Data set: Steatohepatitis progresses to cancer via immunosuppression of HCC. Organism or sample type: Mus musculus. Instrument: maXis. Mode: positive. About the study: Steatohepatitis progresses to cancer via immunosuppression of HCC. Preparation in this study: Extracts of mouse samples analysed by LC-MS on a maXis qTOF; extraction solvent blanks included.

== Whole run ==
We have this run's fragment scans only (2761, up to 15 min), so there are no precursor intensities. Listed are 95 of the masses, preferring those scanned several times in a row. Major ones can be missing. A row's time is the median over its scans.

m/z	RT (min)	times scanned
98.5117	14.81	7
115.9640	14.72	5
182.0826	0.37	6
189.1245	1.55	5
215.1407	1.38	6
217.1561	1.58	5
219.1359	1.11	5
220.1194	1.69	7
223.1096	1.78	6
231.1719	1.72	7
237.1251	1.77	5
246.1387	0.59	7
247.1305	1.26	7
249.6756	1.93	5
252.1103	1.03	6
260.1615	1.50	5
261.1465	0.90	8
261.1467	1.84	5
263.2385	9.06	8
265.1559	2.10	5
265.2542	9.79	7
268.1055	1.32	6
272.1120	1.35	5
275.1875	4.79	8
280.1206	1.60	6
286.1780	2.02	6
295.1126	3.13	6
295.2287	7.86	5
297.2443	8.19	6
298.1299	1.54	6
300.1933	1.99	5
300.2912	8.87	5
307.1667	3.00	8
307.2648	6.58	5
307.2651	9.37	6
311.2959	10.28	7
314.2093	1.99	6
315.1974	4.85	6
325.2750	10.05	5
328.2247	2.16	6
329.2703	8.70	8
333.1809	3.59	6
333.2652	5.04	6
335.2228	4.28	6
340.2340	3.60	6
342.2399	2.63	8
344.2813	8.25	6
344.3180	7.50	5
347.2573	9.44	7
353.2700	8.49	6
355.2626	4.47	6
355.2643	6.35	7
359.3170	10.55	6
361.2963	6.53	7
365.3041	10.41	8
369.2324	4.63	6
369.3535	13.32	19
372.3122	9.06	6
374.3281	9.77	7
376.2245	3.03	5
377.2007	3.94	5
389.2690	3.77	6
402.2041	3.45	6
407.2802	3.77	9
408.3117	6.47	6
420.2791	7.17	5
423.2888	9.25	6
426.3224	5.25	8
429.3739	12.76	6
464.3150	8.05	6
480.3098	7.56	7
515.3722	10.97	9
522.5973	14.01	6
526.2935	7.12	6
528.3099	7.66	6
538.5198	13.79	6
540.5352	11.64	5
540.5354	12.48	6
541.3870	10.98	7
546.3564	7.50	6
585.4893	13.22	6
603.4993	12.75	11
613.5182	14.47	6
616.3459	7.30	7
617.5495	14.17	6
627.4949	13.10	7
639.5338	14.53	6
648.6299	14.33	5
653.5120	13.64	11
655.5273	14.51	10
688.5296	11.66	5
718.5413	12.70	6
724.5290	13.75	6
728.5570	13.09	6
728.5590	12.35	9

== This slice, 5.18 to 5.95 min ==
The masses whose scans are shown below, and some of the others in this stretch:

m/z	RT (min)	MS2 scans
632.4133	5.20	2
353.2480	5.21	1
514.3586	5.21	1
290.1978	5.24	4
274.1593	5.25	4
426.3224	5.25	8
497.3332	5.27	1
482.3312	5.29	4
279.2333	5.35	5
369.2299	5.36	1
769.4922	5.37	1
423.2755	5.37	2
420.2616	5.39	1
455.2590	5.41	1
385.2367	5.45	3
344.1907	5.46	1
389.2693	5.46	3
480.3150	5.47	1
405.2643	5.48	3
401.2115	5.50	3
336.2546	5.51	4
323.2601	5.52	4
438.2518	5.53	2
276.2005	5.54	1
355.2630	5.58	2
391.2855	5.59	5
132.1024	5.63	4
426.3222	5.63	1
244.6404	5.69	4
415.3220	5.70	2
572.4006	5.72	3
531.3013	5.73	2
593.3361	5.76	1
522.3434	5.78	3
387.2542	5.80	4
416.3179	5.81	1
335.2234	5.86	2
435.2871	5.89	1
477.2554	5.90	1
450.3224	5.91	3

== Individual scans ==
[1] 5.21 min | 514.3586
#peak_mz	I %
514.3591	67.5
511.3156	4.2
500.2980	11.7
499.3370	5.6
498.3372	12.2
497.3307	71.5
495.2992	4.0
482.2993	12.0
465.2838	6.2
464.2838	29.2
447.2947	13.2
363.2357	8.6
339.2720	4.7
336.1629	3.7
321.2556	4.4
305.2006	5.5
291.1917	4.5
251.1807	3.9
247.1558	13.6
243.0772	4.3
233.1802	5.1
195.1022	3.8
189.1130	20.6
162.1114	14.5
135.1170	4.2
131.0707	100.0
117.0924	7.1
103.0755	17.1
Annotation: Precursor loses NH3 to 497.3307. Fragments with one fitting formula: 117.0924 C6H13O2+.

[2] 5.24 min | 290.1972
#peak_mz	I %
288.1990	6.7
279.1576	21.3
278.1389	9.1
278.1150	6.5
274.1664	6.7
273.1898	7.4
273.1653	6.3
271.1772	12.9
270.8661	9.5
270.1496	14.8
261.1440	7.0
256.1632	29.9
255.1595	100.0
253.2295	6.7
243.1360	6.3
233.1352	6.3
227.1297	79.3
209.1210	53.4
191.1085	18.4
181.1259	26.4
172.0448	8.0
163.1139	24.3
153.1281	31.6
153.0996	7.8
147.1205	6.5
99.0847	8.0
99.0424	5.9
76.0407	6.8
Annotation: The ion is C14H28NO5+. (p = 0.90).
Assigned peaks:
- 153.1281 C10H17O+
- 191.1085 C12H15O2+
- 227.1297 C12H19O4+
- 255.1595 C14H23O4+ loss of H2O + NH3
- 274.1664 C13H24NO5+ loss of CH4

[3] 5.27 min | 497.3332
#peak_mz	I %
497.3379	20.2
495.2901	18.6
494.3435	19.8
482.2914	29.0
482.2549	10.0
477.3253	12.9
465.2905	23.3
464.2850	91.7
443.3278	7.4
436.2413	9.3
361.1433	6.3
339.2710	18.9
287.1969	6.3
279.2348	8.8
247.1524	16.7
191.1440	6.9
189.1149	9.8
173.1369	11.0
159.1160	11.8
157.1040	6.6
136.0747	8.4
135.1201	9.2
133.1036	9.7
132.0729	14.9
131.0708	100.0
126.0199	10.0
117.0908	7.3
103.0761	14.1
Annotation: Precursor loses HF to 477.3253. Fragments with one fitting formula: 126.0199 C5H4NO3+.

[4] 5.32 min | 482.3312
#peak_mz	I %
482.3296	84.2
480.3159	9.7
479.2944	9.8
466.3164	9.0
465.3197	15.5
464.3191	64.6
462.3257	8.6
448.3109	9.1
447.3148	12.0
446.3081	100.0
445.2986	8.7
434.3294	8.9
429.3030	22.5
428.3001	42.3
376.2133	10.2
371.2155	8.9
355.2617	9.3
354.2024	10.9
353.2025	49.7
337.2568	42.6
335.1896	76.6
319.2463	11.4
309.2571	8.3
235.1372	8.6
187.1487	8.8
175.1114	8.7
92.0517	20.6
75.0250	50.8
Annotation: C27H48NO4S+; most likely C27H47NO4S as [M+H]+. No structure assigned. (p = 0.92).
Assigned peaks:
- 175.1114 C12H15O+
- 187.1487 C14H19+
- 235.1372 C11H23O3S+
- 319.2463 C21H35S+
- 337.2568 C21H37OS+
- 353.2025 C19H31NO3S+•
- 355.2617 C24H35O2+
- 428.3001 C27H42NOS+ loss of 3 H2O
- 429.3030 C24H45O4S+ loss of C3H3N
- 434.3294 C26H44NO4+ loss of CH4S
- 446.3081 C27H44NO2S+ loss of 2 H2O
- 447.3148 C27H45NO2S+•
- 464.3191 C27H46NO3S+ loss of H2O
- 482.3296 C27H48NO4S+ precursor
Structure candidates for C27H47NO4S [M+H]+, most likely first:
- CSCCNC(=O)CCC(C)C1CCC2C3C(O)C(O)C4CC(O)CCC4(C)C3CCC12C 26%
- CSCCNC(=O)CCC(C)C1CCC2C3C(O)CC4CC(O)CCC4(C)C3CC(O)C12C 11%
- CSCCNC1CCC2(C)C(C1)CC(O)C1C2CC(O)C2(C)C(C(C)CCC(=O)O)CCC12 7%
- something else 56%

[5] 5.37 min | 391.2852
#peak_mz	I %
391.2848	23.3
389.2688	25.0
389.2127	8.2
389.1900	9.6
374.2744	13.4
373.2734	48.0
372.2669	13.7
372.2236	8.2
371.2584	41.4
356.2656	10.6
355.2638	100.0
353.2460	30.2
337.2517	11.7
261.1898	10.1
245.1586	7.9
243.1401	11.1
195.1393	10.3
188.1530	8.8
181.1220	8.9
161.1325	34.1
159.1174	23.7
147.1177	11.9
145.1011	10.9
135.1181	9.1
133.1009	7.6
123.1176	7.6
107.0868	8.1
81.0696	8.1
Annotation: The ion is C24H39O4+. May be an in-source fragment. (p = 0.95).
Assigned peaks:
- 81.0696 C6H9+
- 107.0868 C8H11+
- 123.1176 C9H15+
- 133.1009 C10H13+
- 135.1181 C10H15+
- 145.1011 C11H13+
- 147.1177 C11H15+
- 159.1174 C12H15+
- 161.1325 C12H17+
- 181.1220 C11H17O2+
- 195.1393 C12H19O2+
- 337.2517 C24H33O+ loss of 3 H2O
- 355.2638 C24H35O2+ loss of 2 H2O
- 372.2669 C24H36O3+•
- 373.2734 C24H37O3+ loss of H2O
- 391.2848 C24H39O4+ precursor

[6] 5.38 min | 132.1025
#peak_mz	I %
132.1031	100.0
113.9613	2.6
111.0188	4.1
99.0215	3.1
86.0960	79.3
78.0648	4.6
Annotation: C6H14NO2+; most likely C6H13NO2 as [M+H]+. No structure assigned. (p = 0.98).
Assigned peaks:
- 86.0960 C5H12N+ loss of CH2O2
- 132.1031 C6H14NO2+ precursor

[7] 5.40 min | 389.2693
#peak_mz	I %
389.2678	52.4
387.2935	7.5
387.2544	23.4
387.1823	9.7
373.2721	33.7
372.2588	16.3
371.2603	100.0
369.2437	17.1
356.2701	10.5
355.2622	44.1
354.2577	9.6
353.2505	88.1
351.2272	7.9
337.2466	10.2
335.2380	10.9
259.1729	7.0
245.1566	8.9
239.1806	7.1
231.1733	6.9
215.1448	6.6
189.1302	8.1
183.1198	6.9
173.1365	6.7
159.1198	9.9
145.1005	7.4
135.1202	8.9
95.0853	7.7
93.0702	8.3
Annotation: The ion is C24H37O4+. (p = 1.00). Likely class: Steroids and steroid derivatives.
Assigned peaks:
- 93.0702 C7H9+
- 95.0853 C7H11+
- 145.1005 C11H13+
- 215.1448 C15H19O+
- 231.1733 C16H23O+
- 239.1806 C18H23+
- 335.2380 C24H31O+ loss of 3 H2O
- 353.2505 C24H33O2+ loss of 2 H2O
- 371.2603 C24H35O3+ loss of H2O
- 389.2678 C24H37O4+ precursor

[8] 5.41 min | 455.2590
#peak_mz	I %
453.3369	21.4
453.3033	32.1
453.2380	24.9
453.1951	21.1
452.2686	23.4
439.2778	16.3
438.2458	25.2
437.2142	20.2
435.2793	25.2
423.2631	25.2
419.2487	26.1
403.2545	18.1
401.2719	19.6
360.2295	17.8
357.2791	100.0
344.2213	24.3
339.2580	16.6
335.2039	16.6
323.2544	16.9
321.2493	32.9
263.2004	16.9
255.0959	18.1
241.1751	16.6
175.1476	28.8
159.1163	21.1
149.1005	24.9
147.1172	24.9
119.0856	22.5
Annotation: Fragments with one fitting formula: 147.1172 C11H15+, 119.0856 C9H11+.

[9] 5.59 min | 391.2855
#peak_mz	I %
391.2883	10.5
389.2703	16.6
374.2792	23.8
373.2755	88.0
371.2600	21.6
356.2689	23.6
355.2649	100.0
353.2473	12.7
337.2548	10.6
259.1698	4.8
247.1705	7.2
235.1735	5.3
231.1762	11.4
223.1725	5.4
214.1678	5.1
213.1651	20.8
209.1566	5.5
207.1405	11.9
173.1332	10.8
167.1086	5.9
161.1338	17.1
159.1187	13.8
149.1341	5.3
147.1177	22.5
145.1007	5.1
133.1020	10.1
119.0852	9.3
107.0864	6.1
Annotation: The ion is C24H39O4+. (p = 1.00).
Assigned peaks:
- 107.0864 C8H11+
- 119.0852 C9H11+
- 133.1020 C10H13+
- 145.1007 C11H13+
- 147.1177 C11H15+
- 149.1341 C11H17+
- 161.1338 C12H17+
- 173.1332 C13H17+
- 213.1651 C16H21+
- 231.1762 C16H23O+
- 247.1705 C16H23O2+
- 259.1698 C17H23O2+
- 337.2548 C24H33O+ loss of 3 H2O
- 355.2649 C24H35O2+ loss of 2 H2O
- 373.2755 C24H37O3+ loss of H2O
- 391.2883 C24H39O4+ precursor

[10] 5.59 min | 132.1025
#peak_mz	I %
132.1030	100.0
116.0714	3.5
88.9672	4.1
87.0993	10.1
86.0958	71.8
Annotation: C6H14NO2+; most likely C6H13NO2 as [M+H]+. No structure assigned. (p = 0.98).
Assigned peaks:
- 86.0958 C5H12N+ loss of CH2O2
- 116.0714 C5H10NO2+ loss of CH4
- 132.1030 C6H14NO2+ precursor
Structure candidates for C6H13NO2 [M+H]+, most likely first:
- 2-(propylamino)propanoic acid, CCCNC(C)C(=O)O 7%
- Leucine, CC(C)CC(N)C(=O)O 7%
- something else 86%

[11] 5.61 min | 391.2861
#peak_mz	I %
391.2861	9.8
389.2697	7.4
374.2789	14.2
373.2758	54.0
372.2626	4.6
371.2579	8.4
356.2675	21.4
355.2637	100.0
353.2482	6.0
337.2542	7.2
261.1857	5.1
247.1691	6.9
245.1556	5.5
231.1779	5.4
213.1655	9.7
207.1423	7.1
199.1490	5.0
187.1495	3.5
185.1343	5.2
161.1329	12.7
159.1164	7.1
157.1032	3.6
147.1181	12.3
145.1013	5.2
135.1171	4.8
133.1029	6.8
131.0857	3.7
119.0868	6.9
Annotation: The ion is C24H39O4+. (p = 1.00).
Assigned peaks:
- 119.0868 C9H11+
- 133.1029 C10H13+
- 135.1171 C10H15+
- 145.1013 C11H13+
- 147.1181 C11H15+
- 159.1164 C12H15+
- 161.1329 C12H17+
- 185.1343 C14H17+
- 199.1490 C15H19+
- 213.1655 C16H21+
- 245.1556 C16H21O2+
- 247.1691 C16H23O2+
- 261.1857 C17H25O2+
- 337.2542 C24H33O+ loss of 3 H2O
- 355.2637 C24H35O2+ loss of 2 H2O
- 373.2758 C24H37O3+ loss of H2O
- 391.2861 C24H39O4+ precursor

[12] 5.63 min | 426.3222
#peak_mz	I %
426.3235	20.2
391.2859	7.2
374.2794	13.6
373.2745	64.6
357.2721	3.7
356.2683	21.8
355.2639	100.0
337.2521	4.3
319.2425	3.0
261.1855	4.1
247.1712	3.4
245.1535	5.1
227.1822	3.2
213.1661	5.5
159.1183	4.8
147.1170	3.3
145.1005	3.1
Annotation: C24H40O5, seen as [M+NH4]+. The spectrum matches cholic acid, C1CC(C(C)CCC(=O)O)C2(C)C(O)CC3C(C(O)CC4CC(O)CCC43C)C12 (MSI level 2).
Assigned peaks:
- 145.1005 C11H13+
- 147.1170 C11H15+
- 159.1183 C12H15+
- 213.1661 C16H21+
- 337.2521 C24H33O+
- 355.2639 C24H35O2+
- 373.2745 C24H37O3+ loss of 2 H2O + NH3
- 391.2859 C24H39O4+ loss of H2O + NH3
- 426.3235 C24H44NO5+ precursor

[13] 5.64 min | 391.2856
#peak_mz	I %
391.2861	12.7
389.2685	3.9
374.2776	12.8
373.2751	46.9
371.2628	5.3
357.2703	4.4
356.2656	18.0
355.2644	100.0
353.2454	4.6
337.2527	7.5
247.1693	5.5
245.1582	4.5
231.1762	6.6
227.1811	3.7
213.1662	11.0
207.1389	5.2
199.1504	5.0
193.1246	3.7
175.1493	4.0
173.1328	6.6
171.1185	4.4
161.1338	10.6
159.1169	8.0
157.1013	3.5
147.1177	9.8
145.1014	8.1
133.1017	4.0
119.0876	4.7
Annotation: Elutes with scan 12, and the two masses fit one molecule, C24H40O5, as [M+NH4]+ there and [M+H-H2O]+ here. That would make the ion C24H39O4+.
Assigned peaks:
- 145.1014 C11H13+
- 147.1177 C11H15+
- 159.1169 C12H15+
- 161.1338 C12H17+
- 171.1185 C13H15+
- 173.1328 C13H17+
- 175.1493 C13H19+
- 199.1504 C15H19+
- 207.1389 C13H19O2+
- 213.1662 C16H21+
- 231.1762 C16H23O+
- 247.1693 C16H23O2+
- 337.2527 C24H33O+ loss of 3 H2O
- 355.2644 C24H35O2+ loss of 2 H2O
- 373.2751 C24H37O3+ loss of H2O
- 391.2861 C24H39O4+ precursor

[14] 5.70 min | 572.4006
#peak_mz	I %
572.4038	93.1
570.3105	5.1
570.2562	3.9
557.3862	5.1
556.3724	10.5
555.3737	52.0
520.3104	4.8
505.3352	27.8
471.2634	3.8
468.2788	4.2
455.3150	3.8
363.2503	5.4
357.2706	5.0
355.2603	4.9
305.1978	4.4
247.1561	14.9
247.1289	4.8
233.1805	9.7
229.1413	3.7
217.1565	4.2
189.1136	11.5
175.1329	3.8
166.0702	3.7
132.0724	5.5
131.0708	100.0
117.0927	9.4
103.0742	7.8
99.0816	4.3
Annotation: C27H58NO11+; most likely C27H54O11 as [M+NH4]+. No structure assigned. (p = 0.94).
Assigned peaks:
- 99.0816 C6H11O+
- 117.0927 C6H13O2+
- 131.0708 C6H11O3+
- 189.1136 C9H17O4+
- 247.1561 C12H23O5+
- 305.1978 C15H29O6+
- 505.3352 C26H49O9+
- 555.3737 C27H55O11+ loss of NH3
- 556.3724 C26H54NO11+ loss of CH4
- 572.4038 C27H58NO11+ precursor

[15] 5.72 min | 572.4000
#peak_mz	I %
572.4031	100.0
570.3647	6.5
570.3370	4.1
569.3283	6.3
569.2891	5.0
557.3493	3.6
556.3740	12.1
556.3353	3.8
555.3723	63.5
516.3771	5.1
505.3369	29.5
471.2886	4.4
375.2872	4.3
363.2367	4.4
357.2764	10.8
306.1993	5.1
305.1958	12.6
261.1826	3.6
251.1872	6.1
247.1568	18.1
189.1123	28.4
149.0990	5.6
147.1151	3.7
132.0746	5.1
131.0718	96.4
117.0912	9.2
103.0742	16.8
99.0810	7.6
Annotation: C27H58NO11+; most likely C27H54O11 as [M+NH4]+. No structure assigned. (p = 0.95).
Assigned peaks:
- 99.0810 C6H11O+
- 117.0912 C6H13O2+
- 131.0718 C6H11O3+
- 189.1123 C9H17O4+
- 247.1568 C15H21NO2+•
- 251.1872 C12H27O5+
- 305.1958 C15H29O6+
- 505.3369 C26H49O9+
- 555.3723 C27H55O11+ loss of NH3
- 572.4031 C27H58NO11+ precursor

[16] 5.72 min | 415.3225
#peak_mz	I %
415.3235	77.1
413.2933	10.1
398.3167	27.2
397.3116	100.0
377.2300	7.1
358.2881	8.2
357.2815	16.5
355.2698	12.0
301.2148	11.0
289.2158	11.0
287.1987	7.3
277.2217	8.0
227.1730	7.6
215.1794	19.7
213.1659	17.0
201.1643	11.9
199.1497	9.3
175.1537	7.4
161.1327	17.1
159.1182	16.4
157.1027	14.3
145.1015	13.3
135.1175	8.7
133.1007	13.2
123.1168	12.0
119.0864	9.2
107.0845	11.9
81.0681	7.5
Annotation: The ion is C27H43O3+. (p = 0.99).
Assigned peaks:
- 119.0864 C9H11+
- 123.1168 C9H15+
- 133.1007 C10H13+
- 135.1175 C10H15+
- 145.1015 C11H13+
- 157.1027 C12H13+
- 159.1182 C12H15+
- 161.1327 C12H17+
- 199.1497 C15H19+
- 201.1643 C15H21+
- 213.1659 C16H21+
- 215.1794 C16H23+
- 289.2158 C19H29O2+
- 357.2815 C24H37O2+ loss of C3H6O
- 397.3116 C27H41O2+ loss of H2O
- 415.3235 C27H43O3+ precursor

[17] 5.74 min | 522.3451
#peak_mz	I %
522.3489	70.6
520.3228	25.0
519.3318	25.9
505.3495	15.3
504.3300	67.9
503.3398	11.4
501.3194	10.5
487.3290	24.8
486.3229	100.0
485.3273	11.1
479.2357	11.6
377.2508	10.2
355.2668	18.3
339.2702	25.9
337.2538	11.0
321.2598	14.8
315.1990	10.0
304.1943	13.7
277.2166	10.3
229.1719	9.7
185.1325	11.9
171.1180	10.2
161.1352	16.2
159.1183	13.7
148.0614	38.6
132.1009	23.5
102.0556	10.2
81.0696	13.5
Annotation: The ion is C29H48NO7+. (p = 0.96).
Assigned peaks:
- 81.0696 C6H9+
- 102.0556 C4H8NO2+
- 148.0614 C5H10NO4+
- 159.1183 C12H15+
- 171.1180 C13H15+
- 185.1325 C14H17+
- 277.2166 C18H29O2+
- 315.1990 C20H27O3+
- 339.2702 C24H35O+
- 355.2668 C24H35O2+
- 377.2508 C26H33O2+
- 486.3229 C29H44NO5+ loss of 2 H2O
- 504.3300 C29H46NO6+ loss of H2O
- 522.3489 C29H48NO7+ precursor

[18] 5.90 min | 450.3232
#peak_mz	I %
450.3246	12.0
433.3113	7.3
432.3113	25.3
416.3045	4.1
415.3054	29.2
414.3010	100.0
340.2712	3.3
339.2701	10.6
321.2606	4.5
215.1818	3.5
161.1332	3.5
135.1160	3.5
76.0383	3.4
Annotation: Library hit: Glycoursodeoxycholic acid; C26H43NO5; [M+H]+; CC(CCC(=O)NCC(=O)O)C1CCC2C3C(O)CC4CC(O)CCC4(C)C3CCC12C. Could also be Glycohyodeoxycholic acid (CC(CCC(=O)NCC(=O)O)C1CCC2C3CC(O)C4CC(O)CCC4(C)C3CCC12C).
Assigned peaks:
- 135.1160 C10H15+
- 161.1332 C12H17+
- 215.1818 C16H23+
- 321.2606 C24H33+
- 339.2701 C24H35O+
- 414.3010 C26H40NO3+ loss of 2 H2O
- 432.3113 C26H42NO4+ loss of H2O

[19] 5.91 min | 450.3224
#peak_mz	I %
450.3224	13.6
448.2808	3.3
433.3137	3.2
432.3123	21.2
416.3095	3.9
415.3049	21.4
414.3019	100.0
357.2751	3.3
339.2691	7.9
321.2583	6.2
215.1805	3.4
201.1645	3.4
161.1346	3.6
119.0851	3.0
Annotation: [M+H]+ of C26H43NO5. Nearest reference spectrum Glycoursodeoxycholic acid, CC(CCC(=O)NCC(=O)O)C1CCC2C3C(O)CC4CC(O)CCC4(C)C3CCC12C; the fit is partial, so an isomer is as likely. The isomer Glycohyodeoxycholic acid (CC(CCC(=O)NCC(=O)O)C1CCC2C3CC(O)C4CC(O)CCC4(C)C3CCC12C) fits about as well.
Assigned peaks:
- 201.1645 C15H21+
- 215.1805 C16H23+
- 321.2583 C24H33+
- 339.2691 C24H35O+
- 414.3019 C26H40NO3+ loss of 2 H2O
- 432.3123 C26H42NO4+ loss of H2O
- 450.3224 C26H44NO5+ precursor

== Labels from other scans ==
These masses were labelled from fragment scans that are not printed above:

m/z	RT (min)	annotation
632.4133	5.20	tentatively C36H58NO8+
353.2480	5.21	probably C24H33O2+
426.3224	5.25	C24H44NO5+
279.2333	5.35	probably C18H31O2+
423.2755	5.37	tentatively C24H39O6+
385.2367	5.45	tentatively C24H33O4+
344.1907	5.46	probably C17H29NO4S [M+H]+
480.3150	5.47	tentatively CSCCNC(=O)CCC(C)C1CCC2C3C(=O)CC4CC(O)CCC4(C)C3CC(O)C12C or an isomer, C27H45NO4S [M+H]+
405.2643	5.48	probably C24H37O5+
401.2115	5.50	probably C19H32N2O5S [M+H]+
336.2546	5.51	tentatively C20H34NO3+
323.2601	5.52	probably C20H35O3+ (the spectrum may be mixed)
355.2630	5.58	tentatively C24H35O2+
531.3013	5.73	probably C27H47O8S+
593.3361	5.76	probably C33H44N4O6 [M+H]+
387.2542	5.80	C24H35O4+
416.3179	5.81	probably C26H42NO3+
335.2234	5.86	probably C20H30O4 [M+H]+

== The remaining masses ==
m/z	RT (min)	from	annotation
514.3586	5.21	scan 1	unknown
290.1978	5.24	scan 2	C14H28NO5+
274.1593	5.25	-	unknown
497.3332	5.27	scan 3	unknown
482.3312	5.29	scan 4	probably C27H47NO4S [M+H]+
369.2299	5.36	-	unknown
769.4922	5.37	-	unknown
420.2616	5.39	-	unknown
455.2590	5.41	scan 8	unknown
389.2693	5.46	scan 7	C24H37O4+
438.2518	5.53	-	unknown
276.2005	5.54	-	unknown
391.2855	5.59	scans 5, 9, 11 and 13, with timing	probably [M+H-H2O]+ of the molecule that gives 426.3222 (putatively cholic acid)
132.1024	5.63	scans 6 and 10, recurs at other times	probably C6H13NO2 [M+H]+ (perhaps background, or a peak's tail)
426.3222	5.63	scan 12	putatively cholic acid, C24H40O5 [M+NH4]+
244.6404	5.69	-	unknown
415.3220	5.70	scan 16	C27H43O3+
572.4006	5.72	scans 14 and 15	probably C27H54O11 [M+NH4]+
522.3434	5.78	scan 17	C29H48NO7+
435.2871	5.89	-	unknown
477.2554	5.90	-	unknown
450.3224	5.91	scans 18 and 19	putatively Glycoursodeoxycholic acid or an isomer, C26H43NO5 [M+H]+

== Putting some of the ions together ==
- At 5.63 min, 2 masses probably come from one molecule, putatively cholic acid (C24H40O5): 426.3222 [M+NH4]+ and 391.2855 [M+H-H2O]+.